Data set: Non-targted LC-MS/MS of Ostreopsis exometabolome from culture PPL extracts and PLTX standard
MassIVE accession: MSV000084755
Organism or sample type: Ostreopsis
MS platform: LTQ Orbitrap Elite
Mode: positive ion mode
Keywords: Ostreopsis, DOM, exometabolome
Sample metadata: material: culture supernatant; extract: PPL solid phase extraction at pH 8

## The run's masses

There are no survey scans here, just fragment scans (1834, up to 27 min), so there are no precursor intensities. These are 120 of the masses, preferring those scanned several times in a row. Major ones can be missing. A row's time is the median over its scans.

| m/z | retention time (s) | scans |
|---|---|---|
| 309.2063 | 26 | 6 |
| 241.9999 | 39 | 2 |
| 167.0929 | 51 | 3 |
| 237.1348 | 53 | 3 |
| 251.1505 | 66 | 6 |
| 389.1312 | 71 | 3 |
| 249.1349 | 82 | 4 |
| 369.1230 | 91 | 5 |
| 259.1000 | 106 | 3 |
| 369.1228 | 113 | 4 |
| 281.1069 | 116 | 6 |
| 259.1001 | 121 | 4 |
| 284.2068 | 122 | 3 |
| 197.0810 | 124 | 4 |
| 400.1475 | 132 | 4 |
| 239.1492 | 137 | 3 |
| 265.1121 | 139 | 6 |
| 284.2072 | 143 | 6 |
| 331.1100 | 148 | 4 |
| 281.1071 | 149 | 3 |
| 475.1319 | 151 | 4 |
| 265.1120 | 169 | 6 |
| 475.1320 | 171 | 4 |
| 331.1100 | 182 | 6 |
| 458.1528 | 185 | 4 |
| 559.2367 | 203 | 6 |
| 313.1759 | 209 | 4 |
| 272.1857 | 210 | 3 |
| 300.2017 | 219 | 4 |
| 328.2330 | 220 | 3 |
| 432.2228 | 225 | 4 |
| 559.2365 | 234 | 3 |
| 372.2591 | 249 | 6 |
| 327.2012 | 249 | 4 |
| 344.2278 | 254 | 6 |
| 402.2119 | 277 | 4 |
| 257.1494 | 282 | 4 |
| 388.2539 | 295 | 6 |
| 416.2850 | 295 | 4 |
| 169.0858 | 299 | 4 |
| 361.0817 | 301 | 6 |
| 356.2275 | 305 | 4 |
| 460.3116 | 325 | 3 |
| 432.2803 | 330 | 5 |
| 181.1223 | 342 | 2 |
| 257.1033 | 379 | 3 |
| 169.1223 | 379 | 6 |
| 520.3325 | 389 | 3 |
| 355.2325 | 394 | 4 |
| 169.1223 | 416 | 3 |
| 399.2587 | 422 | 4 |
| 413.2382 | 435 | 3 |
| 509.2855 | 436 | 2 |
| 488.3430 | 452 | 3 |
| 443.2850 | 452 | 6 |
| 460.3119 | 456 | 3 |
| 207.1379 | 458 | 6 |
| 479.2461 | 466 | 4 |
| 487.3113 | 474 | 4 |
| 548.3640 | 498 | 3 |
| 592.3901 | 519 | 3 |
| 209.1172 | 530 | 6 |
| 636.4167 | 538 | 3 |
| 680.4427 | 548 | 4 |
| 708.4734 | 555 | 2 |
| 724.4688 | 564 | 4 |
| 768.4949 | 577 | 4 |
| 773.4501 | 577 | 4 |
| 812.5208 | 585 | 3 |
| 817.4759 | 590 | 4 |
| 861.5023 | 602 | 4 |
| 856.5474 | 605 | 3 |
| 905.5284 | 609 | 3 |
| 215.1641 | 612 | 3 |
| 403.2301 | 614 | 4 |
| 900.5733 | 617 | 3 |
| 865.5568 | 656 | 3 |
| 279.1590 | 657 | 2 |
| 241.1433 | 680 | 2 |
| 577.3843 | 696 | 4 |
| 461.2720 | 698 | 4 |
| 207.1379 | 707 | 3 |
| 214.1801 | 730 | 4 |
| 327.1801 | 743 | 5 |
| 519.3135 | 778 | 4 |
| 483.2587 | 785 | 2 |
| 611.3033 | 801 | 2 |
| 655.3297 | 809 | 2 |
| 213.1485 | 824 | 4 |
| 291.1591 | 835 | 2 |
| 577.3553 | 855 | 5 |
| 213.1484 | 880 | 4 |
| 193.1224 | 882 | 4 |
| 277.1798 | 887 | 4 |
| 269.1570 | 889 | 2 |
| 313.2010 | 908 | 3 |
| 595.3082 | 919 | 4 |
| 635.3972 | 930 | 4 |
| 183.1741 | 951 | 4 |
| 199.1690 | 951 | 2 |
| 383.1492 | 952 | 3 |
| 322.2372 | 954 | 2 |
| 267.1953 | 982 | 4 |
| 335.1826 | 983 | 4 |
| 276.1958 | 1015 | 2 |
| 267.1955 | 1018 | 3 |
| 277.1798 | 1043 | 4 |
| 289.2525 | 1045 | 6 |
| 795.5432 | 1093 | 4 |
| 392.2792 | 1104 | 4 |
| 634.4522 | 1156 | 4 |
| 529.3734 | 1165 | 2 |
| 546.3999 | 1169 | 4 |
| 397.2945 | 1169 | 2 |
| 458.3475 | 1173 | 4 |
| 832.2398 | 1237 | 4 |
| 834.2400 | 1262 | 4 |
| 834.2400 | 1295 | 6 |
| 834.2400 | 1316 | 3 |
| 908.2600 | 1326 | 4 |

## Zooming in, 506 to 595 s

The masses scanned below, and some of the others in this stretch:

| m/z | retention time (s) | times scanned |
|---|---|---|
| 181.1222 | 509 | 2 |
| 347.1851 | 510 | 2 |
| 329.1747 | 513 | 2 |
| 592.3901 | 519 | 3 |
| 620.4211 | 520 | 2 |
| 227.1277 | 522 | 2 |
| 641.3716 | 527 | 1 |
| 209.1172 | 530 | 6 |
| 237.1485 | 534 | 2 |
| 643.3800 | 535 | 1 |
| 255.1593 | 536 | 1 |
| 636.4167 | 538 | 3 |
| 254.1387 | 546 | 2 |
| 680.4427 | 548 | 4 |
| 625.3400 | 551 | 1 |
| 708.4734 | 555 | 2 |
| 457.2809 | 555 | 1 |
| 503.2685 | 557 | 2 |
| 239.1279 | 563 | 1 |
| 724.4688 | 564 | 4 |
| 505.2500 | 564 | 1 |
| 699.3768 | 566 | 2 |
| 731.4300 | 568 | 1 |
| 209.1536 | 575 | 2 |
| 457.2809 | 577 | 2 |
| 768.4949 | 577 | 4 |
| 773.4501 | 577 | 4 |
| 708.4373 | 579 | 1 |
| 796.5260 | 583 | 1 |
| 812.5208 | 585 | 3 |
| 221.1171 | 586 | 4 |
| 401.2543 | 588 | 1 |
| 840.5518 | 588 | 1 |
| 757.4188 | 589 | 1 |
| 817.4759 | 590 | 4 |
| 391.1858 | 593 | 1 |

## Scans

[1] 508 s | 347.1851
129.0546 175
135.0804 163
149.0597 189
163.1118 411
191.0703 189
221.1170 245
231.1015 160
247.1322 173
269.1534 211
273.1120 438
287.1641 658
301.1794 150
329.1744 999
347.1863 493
Composition C20H27O5+; not identified further.
Assigned peaks: 129.0546 C6H9O3+; 135.0804 C9H11O+; 149.0597 C9H9O2+; 163.1118 C11H15O+; 191.0703 C11H11O3+; 221.1170 C13H17O3+; 231.1015 C14H15O3+; 247.1322 C15H19O3+; 269.1534 C18H21O2+ loss of C2H6O3; 273.1120 C16H17O4+ loss of C4H10O; 287.1641 C18H23O3+ loss of C2H4O2; 301.1794 C19H25O3+ loss of CH2O2; 329.1744 C20H25O4+ loss of H2O; 347.1863 C20H27O5+ precursor

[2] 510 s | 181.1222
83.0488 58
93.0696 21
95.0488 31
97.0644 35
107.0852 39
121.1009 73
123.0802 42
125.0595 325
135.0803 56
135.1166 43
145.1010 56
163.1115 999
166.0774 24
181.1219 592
Composition C11H17O2+; not identified further.
Assigned peaks: 83.0488 C5H7O+ loss of C6H10O; 121.1009 C9H13+ loss of C2H4O2; 123.0802 C8H11O+ loss of C3H6O; 125.0595 C7H9O2+ loss of C4H8; 135.0803 C9H11O+ loss of C2H6O; 135.1166 C10H15+ loss of CH2O2; 145.1010 C11H13+ loss of 2 H2O; 163.1115 C11H15O+ loss of H2O; 181.1219 C11H17O2+ precursor

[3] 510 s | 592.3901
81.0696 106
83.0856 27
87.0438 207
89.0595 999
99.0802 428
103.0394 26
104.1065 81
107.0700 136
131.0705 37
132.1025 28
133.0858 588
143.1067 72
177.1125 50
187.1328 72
Ion C26H58NO13+, likely [M+NH4]+ of C26H54O13; structure open.
Assigned peaks: 81.0696 C6H9+; 87.0438 C4H7O2+; 89.0595 C4H9O2+; 99.0802 C6H11O+; 107.0700 C4H11O3+; 133.0858 C6H13O3+; 143.1067 C8H15O2+; 177.1125 C8H17O4+; 187.1328 C10H19O3+

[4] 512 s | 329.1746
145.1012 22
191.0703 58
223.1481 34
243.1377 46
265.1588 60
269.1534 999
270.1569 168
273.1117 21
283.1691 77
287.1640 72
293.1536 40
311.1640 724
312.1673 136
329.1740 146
Composition C20H25O4+; not identified further.
Assigned peaks: 191.0703 C11H11O3+; 243.1377 C16H19O2+ loss of C4H6O2; 265.1588 C19H21O+ loss of CH2O2 + H2O; 269.1534 C18H21O2+ loss of C2H4O2; 283.1691 C19H23O2+ loss of CH2O2; 287.1640 C18H23O3+ loss of C2H2O; 293.1536 C20H21O2+ loss of 2 H2O; 311.1640 C20H23O3+ loss of H2O; 329.1740 C20H25O4+ precursor

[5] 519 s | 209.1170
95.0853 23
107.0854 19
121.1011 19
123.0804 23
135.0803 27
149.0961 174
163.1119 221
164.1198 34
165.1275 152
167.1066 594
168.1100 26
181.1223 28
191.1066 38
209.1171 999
Composition C12H17O3+; not identified further.
Assigned peaks: 135.0803 C9H11O+ loss of C3H6O2; 149.0961 C10H13O+ loss of C2H4O2; 163.1119 C11H15O+ loss of CH2O2; 165.1275 C11H17O+ loss of CO2; 167.1066 C10H15O2+ loss of C2H2O; 181.1223 C11H17O2+ loss of CO; 191.1066 C12H15O2+ loss of H2O; 209.1171 C12H17O3+ precursor

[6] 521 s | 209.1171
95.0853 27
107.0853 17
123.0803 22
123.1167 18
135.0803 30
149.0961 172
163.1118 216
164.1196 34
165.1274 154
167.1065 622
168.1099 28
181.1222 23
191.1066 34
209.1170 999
Composition C12H17O3+; not identified further.
Assigned peaks: 95.0853 C7H11+; 135.0803 C9H11O+ loss of C3H6O2; 149.0961 C10H13O+ loss of C2H4O2; 163.1118 C11H15O+ loss of CH2O2; 165.1274 C11H17O+ loss of CO2; 167.1065 C10H15O2+ loss of C2H2O; 191.1066 C12H15O2+ loss of H2O; 209.1170 C12H17O3+ precursor

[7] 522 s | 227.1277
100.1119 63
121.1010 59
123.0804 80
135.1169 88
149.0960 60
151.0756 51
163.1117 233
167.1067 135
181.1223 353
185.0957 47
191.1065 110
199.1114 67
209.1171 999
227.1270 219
Level 3: related to the [M+H]+ ion of Loliolide, CC1(C)CC(O)CC2(C)OC(=O)C=C12, with +CH2O (+30.0106 Da). Likely C12H18O4, observed as [M+H]+. Treat the relationship as a lead only.
Assigned peaks: 123.0804 C8H11O+; 135.1169 C10H15+ loss of C2H4O4; 149.0960 C10H13O+ loss of C2H6O3; 151.0756 C9H11O2+ loss of C3H8O2; 163.1117 C11H15O+ loss of CH2O2 + H2O; 167.1067 C10H15O2+ loss of C2H4O2; 181.1223 C11H17O2+ loss of CH2O2; 191.1065 C12H15O2+ loss of 2 H2O; 209.1171 C12H17O3+ loss of H2O; 227.1270 C12H19O4+ precursor

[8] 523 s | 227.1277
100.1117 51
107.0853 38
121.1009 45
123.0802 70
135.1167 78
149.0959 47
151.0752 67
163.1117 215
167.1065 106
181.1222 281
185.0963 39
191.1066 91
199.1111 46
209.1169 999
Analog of Loliolide (CC1(C)CC(O)CC2(C)OC(=O)C=C12); mass difference +30.0106, +CH2O. So [M+H]+ of C12H18O4. The scaffold is a hypothesis.
Assigned peaks: 107.0853 C8H11+; 123.0802 C8H11O+; 135.1167 C10H15+ loss of C2H4O4; 149.0959 C10H13O+ loss of C2H6O3; 151.0752 C9H11O2+ loss of C3H8O2; 163.1117 C11H15O+ loss of CH2O2 + H2O; 167.1065 C10H15O2+ loss of C2H4O2; 181.1222 C11H17O2+ loss of CH2O2; 191.1066 C12H15O2+ loss of 2 H2O; 209.1169 C12H17O3+ loss of H2O

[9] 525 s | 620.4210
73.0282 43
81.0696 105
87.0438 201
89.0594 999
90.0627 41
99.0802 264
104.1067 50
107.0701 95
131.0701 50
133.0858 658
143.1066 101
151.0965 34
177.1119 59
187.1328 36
Ion C28H62NO13+, likely [M+NH4]+ of C28H58O13; structure open.
Candidates for C28H58O13 [M+NH4]+, with the chance of each: CCCCOCCOCCOCCOCCOCCOCCOCCOCCOCCOCCOCCOCCO, p=10%; OCCOCCOCCOCCOCCOCCCCOCCCCOCCOCCOCCOCCOCCO, p=4%; something else, p=86%
Assigned peaks: 73.0282 C3H5O2+; 81.0696 C6H9+; 87.0438 C4H7O2+; 89.0594 C4H9O2+; 99.0802 C6H11O+; 107.0701 C4H11O3+; 131.0701 C6H11O3+; 133.0858 C6H13O3+; 143.1066 C8H15O2+; 177.1119 C8H17O4+

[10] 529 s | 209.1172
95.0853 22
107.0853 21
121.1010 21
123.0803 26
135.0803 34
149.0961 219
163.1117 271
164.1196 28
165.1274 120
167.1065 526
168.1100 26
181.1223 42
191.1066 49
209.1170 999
Composition C12H17O3+; not identified further.
Assigned peaks: 95.0853 C7H11+; 121.1010 C9H13+ loss of C3H4O3; 123.0803 C8H11O+ loss of C4H6O2; 135.0803 C9H11O+ loss of C3H6O2; 149.0961 C10H13O+ loss of C2H4O2; 163.1117 C11H15O+ loss of CH2O2; 165.1274 C11H17O+ loss of CO2; 167.1065 C10H15O2+ loss of C2H2O; 181.1223 C11H17O2+ loss of CO; 191.1066 C12H15O2+ loss of H2O; 209.1170 C12H17O3+ precursor

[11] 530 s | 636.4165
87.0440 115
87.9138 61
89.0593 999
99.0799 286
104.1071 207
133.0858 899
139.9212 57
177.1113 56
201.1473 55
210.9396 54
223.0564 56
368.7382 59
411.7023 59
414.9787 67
Best ion formula, uncertain: C28H62NO14+.
Assigned peaks: 87.0440 C4H7O2+; 89.0593 C4H9O2+; 99.0799 C6H11O+; 133.0858 C6H13O3+; 177.1113 C8H17O4+; 201.1473 C11H21O3+

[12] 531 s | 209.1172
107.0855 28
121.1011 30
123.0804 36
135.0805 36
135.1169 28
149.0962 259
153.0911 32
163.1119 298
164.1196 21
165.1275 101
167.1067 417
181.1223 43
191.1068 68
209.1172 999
Composition C12H17O3+; not identified further.
Assigned peaks: 107.0855 C8H11+; 121.1011 C9H13+ loss of C3H4O3; 123.0804 C8H11O+ loss of C4H6O2; 135.0805 C9H11O+ loss of C3H6O2; 135.1169 C10H15+ loss of C2H2O3; 149.0962 C10H13O+ loss of C2H4O2; 153.0911 C9H13O2+ loss of C3H4O; 163.1119 C11H15O+ loss of CH2O2; 165.1275 C11H17O+ loss of CO2; 167.1067 C10H15O2+ loss of C2H2O; 181.1223 C11H17O2+ loss of CO; 191.1068 C12H15O2+ loss of H2O; 209.1172 C12H17O3+ precursor

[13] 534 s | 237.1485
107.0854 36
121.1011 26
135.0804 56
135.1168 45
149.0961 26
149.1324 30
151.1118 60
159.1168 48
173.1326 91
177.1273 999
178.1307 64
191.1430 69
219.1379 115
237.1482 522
Composition C14H21O3+; not identified further.
Assigned peaks: 135.0804 C9H11O+; 135.1168 C10H15+; 151.1118 C10H15O+ loss of C4H6O2; 159.1168 C12H15+ loss of C2H6O3; 173.1326 C13H17+ loss of CH2O2 + H2O; 177.1273 C12H17O+ loss of C2H4O2; 191.1430 C13H19O+ loss of CH2O2; 219.1379 C14H19O2+ loss of H2O; 237.1482 C14H21O3+ precursor

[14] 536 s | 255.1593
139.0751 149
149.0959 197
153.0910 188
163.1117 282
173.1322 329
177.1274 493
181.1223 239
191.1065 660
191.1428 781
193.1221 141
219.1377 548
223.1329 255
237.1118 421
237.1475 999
Composition C14H23O4+; not identified further.
Assigned peaks: 139.0751 C8H11O2+; 149.0959 C10H13O+; 153.0910 C9H13O2+; 163.1117 C11H15O+ loss of C3H8O3; 173.1322 C13H17+; 177.1274 C12H17O+ loss of C2H6O3; 181.1223 C11H17O2+ loss of C3H6O2; 191.1065 C12H15O2+; 191.1428 C13H19O+ loss of CH2O2 + H2O; 193.1221 C12H17O2+ loss of C2H6O2; 219.1377 C14H19O2+ loss of 2 H2O; 223.1329 C13H19O3+ loss of CH4O; 237.1475 C14H21O3+ loss of H2O

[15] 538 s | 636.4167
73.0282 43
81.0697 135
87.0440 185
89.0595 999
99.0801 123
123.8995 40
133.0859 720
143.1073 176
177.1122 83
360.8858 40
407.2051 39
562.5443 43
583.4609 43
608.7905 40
Ion C28H62NO14+, likely [M+NH4]+ of C28H58O14; structure open.
Assigned peaks: 73.0282 C3H5O2+; 81.0697 C6H9+; 87.0440 C4H7O2+; 89.0595 C4H9O2+; 99.0801 C6H11O+; 133.0859 C6H13O3+; 143.1073 C8H15O2+; 177.1122 C8H17O4+

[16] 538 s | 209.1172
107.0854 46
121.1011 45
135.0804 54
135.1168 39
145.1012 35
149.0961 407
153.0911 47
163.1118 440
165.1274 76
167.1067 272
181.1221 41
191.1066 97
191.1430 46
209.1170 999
Composition C12H17O3+; not identified further.
Assigned peaks: 107.0854 C8H11+; 121.1011 C9H13+ loss of C3H4O3; 135.0804 C9H11O+ loss of C3H6O2; 135.1168 C10H15+ loss of C2H2O3; 145.1012 C11H13+ loss of CH2O2 + H2O; 149.0961 C10H13O+ loss of C2H4O2; 153.0911 C9H13O2+ loss of C3H4O; 163.1118 C11H15O+ loss of CH2O2; 165.1274 C11H17O+ loss of CO2; 167.1067 C10H15O2+ loss of C2H2O; 181.1221 C11H17O2+ loss of CO; 191.1066 C12H15O2+ loss of H2O; 209.1170 C12H17O3+ precursor

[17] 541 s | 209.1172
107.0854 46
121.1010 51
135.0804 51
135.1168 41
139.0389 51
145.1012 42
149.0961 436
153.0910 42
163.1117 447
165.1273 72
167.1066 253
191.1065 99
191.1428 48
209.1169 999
Ion C12H17O3+, likely [M+H]+ of C12H16O3; structure open.
Assigned peaks: 107.0854 C8H11+; 121.1010 C9H13+ loss of C3H4O3; 135.0804 C9H11O+ loss of C3H6O2; 135.1168 C10H15+ loss of C2H2O3; 139.0389 C7H7O3+ loss of C5H10; 145.1012 C11H13+ loss of CH2O2 + H2O; 149.0961 C10H13O+ loss of C2H4O2; 153.0910 C9H13O2+ loss of C3H4O; 163.1117 C11H15O+ loss of CH2O2; 165.1273 C11H17O+ loss of CO2; 167.1066 C10H15O2+ loss of C2H2O; 191.1065 C12H15O2+ loss of H2O; 209.1169 C12H17O3+ precursor

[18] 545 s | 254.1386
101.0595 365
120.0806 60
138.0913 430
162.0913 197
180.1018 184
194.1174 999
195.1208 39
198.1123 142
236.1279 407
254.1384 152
Ion C13H20NO4+, likely [M+H]+ of C13H19NO4; structure open.
Assigned peaks: 101.0595 C5H9O2+; 120.0806 C8H10N+; 138.0913 C8H12NO+; 162.0913 C10H12NO+ loss of C3H8O3; 180.1018 C10H14NO2+ loss of C3H6O2; 194.1174 C11H16NO2+ loss of C2H4O2; 198.1123 C10H16NO3+ loss of C3H4O; 236.1279 C13H18NO3+ loss of H2O; 254.1384 C13H20NO4+ precursor

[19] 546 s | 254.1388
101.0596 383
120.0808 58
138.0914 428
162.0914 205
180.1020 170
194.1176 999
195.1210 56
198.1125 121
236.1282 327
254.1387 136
Ion C13H20NO4+, likely [M+H]+ of C13H19NO4; structure open.
Assigned peaks: 101.0596 C5H9O2+; 120.0808 C8H10N+; 138.0914 C8H12NO+; 162.0914 C10H12NO+ loss of C3H8O3; 180.1020 C10H14NO2+ loss of C3H6O2; 194.1176 C11H16NO2+ loss of C2H4O2; 198.1125 C10H16NO3+ loss of C3H4O; 236.1282 C13H18NO3+ loss of H2O; 254.1387 C13H20NO4+ precursor

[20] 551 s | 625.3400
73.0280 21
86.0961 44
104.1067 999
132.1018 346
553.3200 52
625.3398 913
By mass alone: 132.1018 C6H14NO2+, 104.1067 C5H14NO+. Ranked ion formulas (unconfirmed): C35H50N2O6P+ 0.10.

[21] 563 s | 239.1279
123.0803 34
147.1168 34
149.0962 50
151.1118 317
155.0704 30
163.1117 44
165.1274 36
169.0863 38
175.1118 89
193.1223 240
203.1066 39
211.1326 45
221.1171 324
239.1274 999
Ion C13H19O4+, likely [M+H]+ of C13H18O4; structure open.
Candidates for C13H18O4 [M+H]+, with the chance of each: CC12C=CC3(OO1)C(C)(C)CCC(=O)C3(C)O2, p=12%; CC1=CC(=O)CC(C)(C)C12CCC(C(=O)O)O2 (in silico), p=5%; something else, p=83%
Assigned peaks: 123.0803 C8H11O+; 147.1168 C11H15+ loss of C2H4O4; 149.0962 C10H13O+ loss of C3H6O3; 151.1118 C10H15O+ loss of C3H4O3; 155.0704 C8H11O3+ loss of C5H8O; 163.1117 C11H15O+ loss of C2H4O3; 165.1274 C11H17O+ loss of C2H2O3; 169.0863 C9H13O3+ loss of C4H6O; 175.1118 C12H15O+ loss of CH2O2 + H2O; 193.1223 C12H17O2+ loss of CH2O2; 203.1066 C13H15O2+ loss of 2 H2O; 211.1326 C12H19O3+ loss of CO; 221.1171 C13H17O3+ loss of H2O; 239.1274 C13H19O4+ precursor

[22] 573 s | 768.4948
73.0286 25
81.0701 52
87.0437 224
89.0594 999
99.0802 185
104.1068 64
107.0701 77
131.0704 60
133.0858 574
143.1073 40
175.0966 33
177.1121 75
Ion C34H74NO17+, likely [M+NH4]+ of C34H70O17; structure open.
Candidates for C34H70O17 [M+NH4]+, with the chance of each: CCC(CO)(COCCOCCOCCOCCOCCOCCOCCO)COCCOCCOCCOCCOCCOCCOCCO (in silico), p=7%; CCC(COCCOCCOCCOCCO)(COCCOCCOCCOCCOCCO)COCCOCCOCCOCCOCCO (in silico), p=4%; something else, p=89%
Assigned peaks: 81.0701 C6H9+; 87.0437 C4H7O2+; 89.0594 C4H9O2+; 99.0802 C6H11O+; 107.0701 C4H11O3+; 131.0704 C6H11O3+; 133.0858 C6H13O3+; 177.1121 C8H17O4+

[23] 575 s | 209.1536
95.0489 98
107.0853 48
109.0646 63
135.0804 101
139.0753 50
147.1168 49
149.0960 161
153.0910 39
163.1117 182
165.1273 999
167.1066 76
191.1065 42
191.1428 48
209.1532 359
Composition C13H21O2+; not identified further.
Assigned peaks: 95.0489 C6H7O+; 107.0853 C8H11+; 109.0646 C7H9O+; 135.0804 C9H11O+ loss of C4H10O; 139.0753 C8H11O2+ loss of C5H10; 147.1168 C11H15+ loss of C2H6O2; 149.0960 C10H13O+ loss of C3H8O; 163.1117 C11H15O+ loss of C2H6O; 165.1273 C11H17O+ loss of C2H4O; 167.1066 C10H15O2+ loss of C3H6; 191.1428 C13H19O+ loss of H2O; 209.1532 C13H21O2+ precursor

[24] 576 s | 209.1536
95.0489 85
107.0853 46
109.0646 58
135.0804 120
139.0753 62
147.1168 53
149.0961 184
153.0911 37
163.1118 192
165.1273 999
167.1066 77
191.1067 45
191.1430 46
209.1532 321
Composition C13H21O2+; not identified further.
Assigned peaks: 95.0489 C6H7O+; 107.0853 C8H11+; 109.0646 C7H9O+; 135.0804 C9H11O+ loss of C4H10O; 139.0753 C8H11O2+ loss of C5H10; 147.1168 C11H15+ loss of C2H6O2; 149.0961 C10H13O+ loss of C3H8O; 163.1118 C11H15O+ loss of C2H6O; 165.1273 C11H17O+ loss of C2H4O; 167.1066 C10H15O2+ loss of C3H6; 191.1430 C13H19O+ loss of H2O; 209.1532 C13H21O2+ precursor

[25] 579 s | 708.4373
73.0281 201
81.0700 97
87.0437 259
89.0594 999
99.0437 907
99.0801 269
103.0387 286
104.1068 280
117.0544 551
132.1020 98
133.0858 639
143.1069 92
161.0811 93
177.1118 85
Composition C31H66NO16+; not identified further.
Assigned peaks: 73.0281 C3H5O2+; 81.0700 C6H9+; 87.0437 C4H7O2+; 89.0594 C4H9O2+; 99.0437 C5H7O2+; 99.0801 C6H11O+; 103.0387 C4H7O3+; 117.0544 C5H9O3+; 133.0858 C6H13O3+; 143.1069 C8H15O2+; 161.0811 C7H13O4+; 177.1118 C8H17O4+

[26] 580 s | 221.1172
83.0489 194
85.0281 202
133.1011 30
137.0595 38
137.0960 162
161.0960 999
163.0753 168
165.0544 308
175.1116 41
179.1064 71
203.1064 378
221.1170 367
Composition C13H17O3+; not identified further.
Assigned peaks: 83.0489 C5H7O+; 85.0281 C4H5O2+; 137.0960 C9H13O+ loss of C4H4O2; 161.0960 C11H13O+ loss of C2H4O2; 163.0753 C10H11O2+ loss of C3H6O; 165.0544 C9H9O3+ loss of C4H8; 175.1116 C12H15O+ loss of CH2O2; 179.1064 C11H15O2+ loss of C2H2O; 203.1064 C13H15O2+ loss of H2O; 221.1170 C13H17O3+ precursor

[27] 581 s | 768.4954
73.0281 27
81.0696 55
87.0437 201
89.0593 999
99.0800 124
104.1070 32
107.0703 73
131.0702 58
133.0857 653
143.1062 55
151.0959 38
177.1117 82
Ion C34H74NO17+, likely [M+NH4]+ of C34H70O17; structure open.
Candidates for C34H70O17 [M+NH4]+, with the chance of each: CCC(CO)(COCCOCCOCCOCCOCCOCCOCCO)COCCOCCOCCOCCOCCOCCOCCO (in silico), p=7%; CCC(COCCOCCOCCOCCO)(COCCOCCOCCOCCOCCO)COCCOCCOCCOCCOCCO (in silico), p=4%; something else, p=89%
Assigned peaks: 81.0696 C6H9+; 87.0437 C4H7O2+; 89.0593 C4H9O2+; 99.0800 C6H11O+; 107.0703 C4H11O3+; 131.0702 C6H11O3+; 133.0857 C6H13O3+; 143.1062 C8H15O2+; 177.1117 C8H17O4+

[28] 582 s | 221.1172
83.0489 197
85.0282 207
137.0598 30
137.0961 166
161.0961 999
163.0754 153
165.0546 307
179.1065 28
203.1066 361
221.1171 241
Composition C13H17O3+; not identified further.
Assigned peaks: 83.0489 C5H7O+; 85.0282 C4H5O2+; 137.0961 C9H13O+ loss of C4H4O2; 161.0961 C11H13O+ loss of C2H4O2; 163.0754 C10H11O2+ loss of C3H6O; 165.0546 C9H9O3+ loss of C4H8; 203.1066 C13H15O2+ loss of H2O; 221.1171 C13H17O3+ precursor

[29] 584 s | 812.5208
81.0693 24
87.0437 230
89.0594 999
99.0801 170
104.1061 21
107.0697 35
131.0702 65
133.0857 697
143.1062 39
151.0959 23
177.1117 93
Ion C36H78NO18+, likely [M+NH4]+ of C36H74O18; structure open.
Assigned peaks: 87.0437 C4H7O2+; 89.0594 C4H9O2+; 99.0801 C6H11O+; 131.0702 C6H11O3+; 133.0857 C6H13O3+; 177.1117 C8H17O4+

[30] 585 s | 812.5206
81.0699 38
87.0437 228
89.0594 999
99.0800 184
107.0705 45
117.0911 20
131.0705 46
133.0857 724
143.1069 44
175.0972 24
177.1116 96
Ion C36H78NO18+, likely [M+NH4]+ of C36H74O18; structure open. Likely class: Organooxygen compounds.
Assigned peaks: 87.0437 C4H7O2+; 89.0594 C4H9O2+; 99.0800 C6H11O+; 107.0705 C4H11O3+; 131.0705 C6H11O3+; 133.0857 C6H13O3+; 143.1069 C8H15O2+; 177.1116 C8H17O4+

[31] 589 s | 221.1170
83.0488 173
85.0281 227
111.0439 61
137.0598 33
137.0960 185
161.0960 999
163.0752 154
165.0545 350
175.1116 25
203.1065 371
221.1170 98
Composition C13H17O3+; not identified further.
Assigned peaks: 83.0488 C5H7O+; 85.0281 C4H5O2+; 111.0439 C6H7O2+; 137.0960 C9H13O+ loss of C4H4O2; 161.0960 C11H13O+ loss of C2H4O2; 163.0752 C10H11O2+ loss of C3H6O; 165.0545 C9H9O3+ loss of C4H8; 203.1065 C13H15O2+ loss of H2O; 221.1170 C13H17O3+ precursor

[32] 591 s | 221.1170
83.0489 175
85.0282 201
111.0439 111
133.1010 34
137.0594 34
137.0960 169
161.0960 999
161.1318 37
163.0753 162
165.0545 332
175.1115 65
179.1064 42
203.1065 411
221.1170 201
Composition C13H17O3+; not identified further.
Assigned peaks: 83.0489 C5H7O+; 85.0282 C4H5O2+; 111.0439 C6H7O2+; 137.0960 C9H13O+ loss of C4H4O2; 161.0960 C11H13O+ loss of C2H4O2; 163.0753 C10H11O2+ loss of C3H6O; 165.0545 C9H9O3+ loss of C4H8; 175.1115 C12H15O+ loss of CH2O2; 179.1064 C11H15O2+ loss of C2H2O; 203.1065 C13H15O2+ loss of H2O; 221.1170 C13H17O3+ precursor

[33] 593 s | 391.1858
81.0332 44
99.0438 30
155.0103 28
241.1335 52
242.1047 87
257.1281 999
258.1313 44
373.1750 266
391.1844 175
Ion C20H27N2O6+, likely [M+H]+ of C20H26N2O6; structure open.
Assigned peaks: 81.0332 C5H5O+; 241.1335 C15H17N2O+; 257.1281 C15H17N2O2+; 373.1750 C20H25N2O5+ loss of H2O; 391.1844 C20H27N2O6+ precursor

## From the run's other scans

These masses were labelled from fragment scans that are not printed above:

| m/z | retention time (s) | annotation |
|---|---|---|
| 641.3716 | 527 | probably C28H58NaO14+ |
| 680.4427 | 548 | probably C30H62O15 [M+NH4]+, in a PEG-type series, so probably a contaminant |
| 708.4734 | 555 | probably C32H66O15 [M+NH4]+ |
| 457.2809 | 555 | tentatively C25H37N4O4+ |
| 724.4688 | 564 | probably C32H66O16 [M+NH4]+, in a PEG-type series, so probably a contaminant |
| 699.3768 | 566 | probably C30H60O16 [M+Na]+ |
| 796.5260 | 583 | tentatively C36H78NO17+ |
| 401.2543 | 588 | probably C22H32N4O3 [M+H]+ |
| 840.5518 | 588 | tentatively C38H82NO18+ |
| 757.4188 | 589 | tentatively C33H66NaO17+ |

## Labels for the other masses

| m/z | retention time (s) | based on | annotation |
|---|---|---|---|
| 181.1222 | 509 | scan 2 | C11H17O2+ |
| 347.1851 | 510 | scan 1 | C20H27O5+ |
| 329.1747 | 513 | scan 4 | C20H25O4+ |
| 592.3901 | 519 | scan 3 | probably C26H54O13 [M+NH4]+, in a PEG-type series, so probably a contaminant |
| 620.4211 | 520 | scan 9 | probably C28H58O13 [M+NH4]+, in a PEG-type series, so probably a contaminant |
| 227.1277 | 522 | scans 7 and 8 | probably C12H18O4 [M+H]+ |
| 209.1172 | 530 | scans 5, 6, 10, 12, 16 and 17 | probably C12H16O3 [M+H]+ |
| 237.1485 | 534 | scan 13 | C14H21O3+ |
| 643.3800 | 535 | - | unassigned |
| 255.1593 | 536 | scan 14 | C14H23O4+ |
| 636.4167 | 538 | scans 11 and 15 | probably C28H58O14 [M+NH4]+, in a PEG-type series, so probably a contaminant |
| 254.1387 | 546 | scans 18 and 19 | probably C13H19NO4 [M+H]+ |
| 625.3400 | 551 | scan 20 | unassigned |
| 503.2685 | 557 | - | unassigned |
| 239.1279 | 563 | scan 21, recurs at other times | probably C13H18O4 [M+H]+ (perhaps background, or a peak's tail) |
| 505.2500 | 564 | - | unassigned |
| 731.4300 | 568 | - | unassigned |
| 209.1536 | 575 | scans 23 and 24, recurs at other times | C13H21O2+ (perhaps background, or a peak's tail) |
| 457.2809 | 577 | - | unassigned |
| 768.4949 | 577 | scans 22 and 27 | probably C34H70O17 [M+NH4]+, in a PEG-type series, so probably a contaminant |
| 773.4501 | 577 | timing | probably [M+Na]+ of the molecule that gives 768.4949 (C34H70O17), in a PEG-type series, so probably a contaminant |
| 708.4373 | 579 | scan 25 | C31H66NO16+ |
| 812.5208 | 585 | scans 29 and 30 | probably C36H74O18 [M+NH4]+, in a PEG-type series, so probably a contaminant |
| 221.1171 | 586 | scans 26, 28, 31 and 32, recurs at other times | C13H17O3+ (perhaps background, or a peak's tail) |
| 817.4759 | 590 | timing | probably [M+Na]+ of the molecule that gives 812.5208 (C36H74O18), in a PEG-type series, so probably a contaminant |
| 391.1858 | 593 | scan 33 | probably C20H26N2O6 [M+H]+ |

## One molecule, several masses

- At 577 s, 2 masses probably come from one molecule, C34H70O17, in a PEG-type series, so probably a contaminant: 768.4949 [M+NH4]+ and 773.4501 [M+Na]+.
- At 585 s, 2 masses probably come from one molecule, C36H74O18, in a PEG-type series, so probably a contaminant: 812.5208 [M+NH4]+ and 817.4759 [M+Na]+.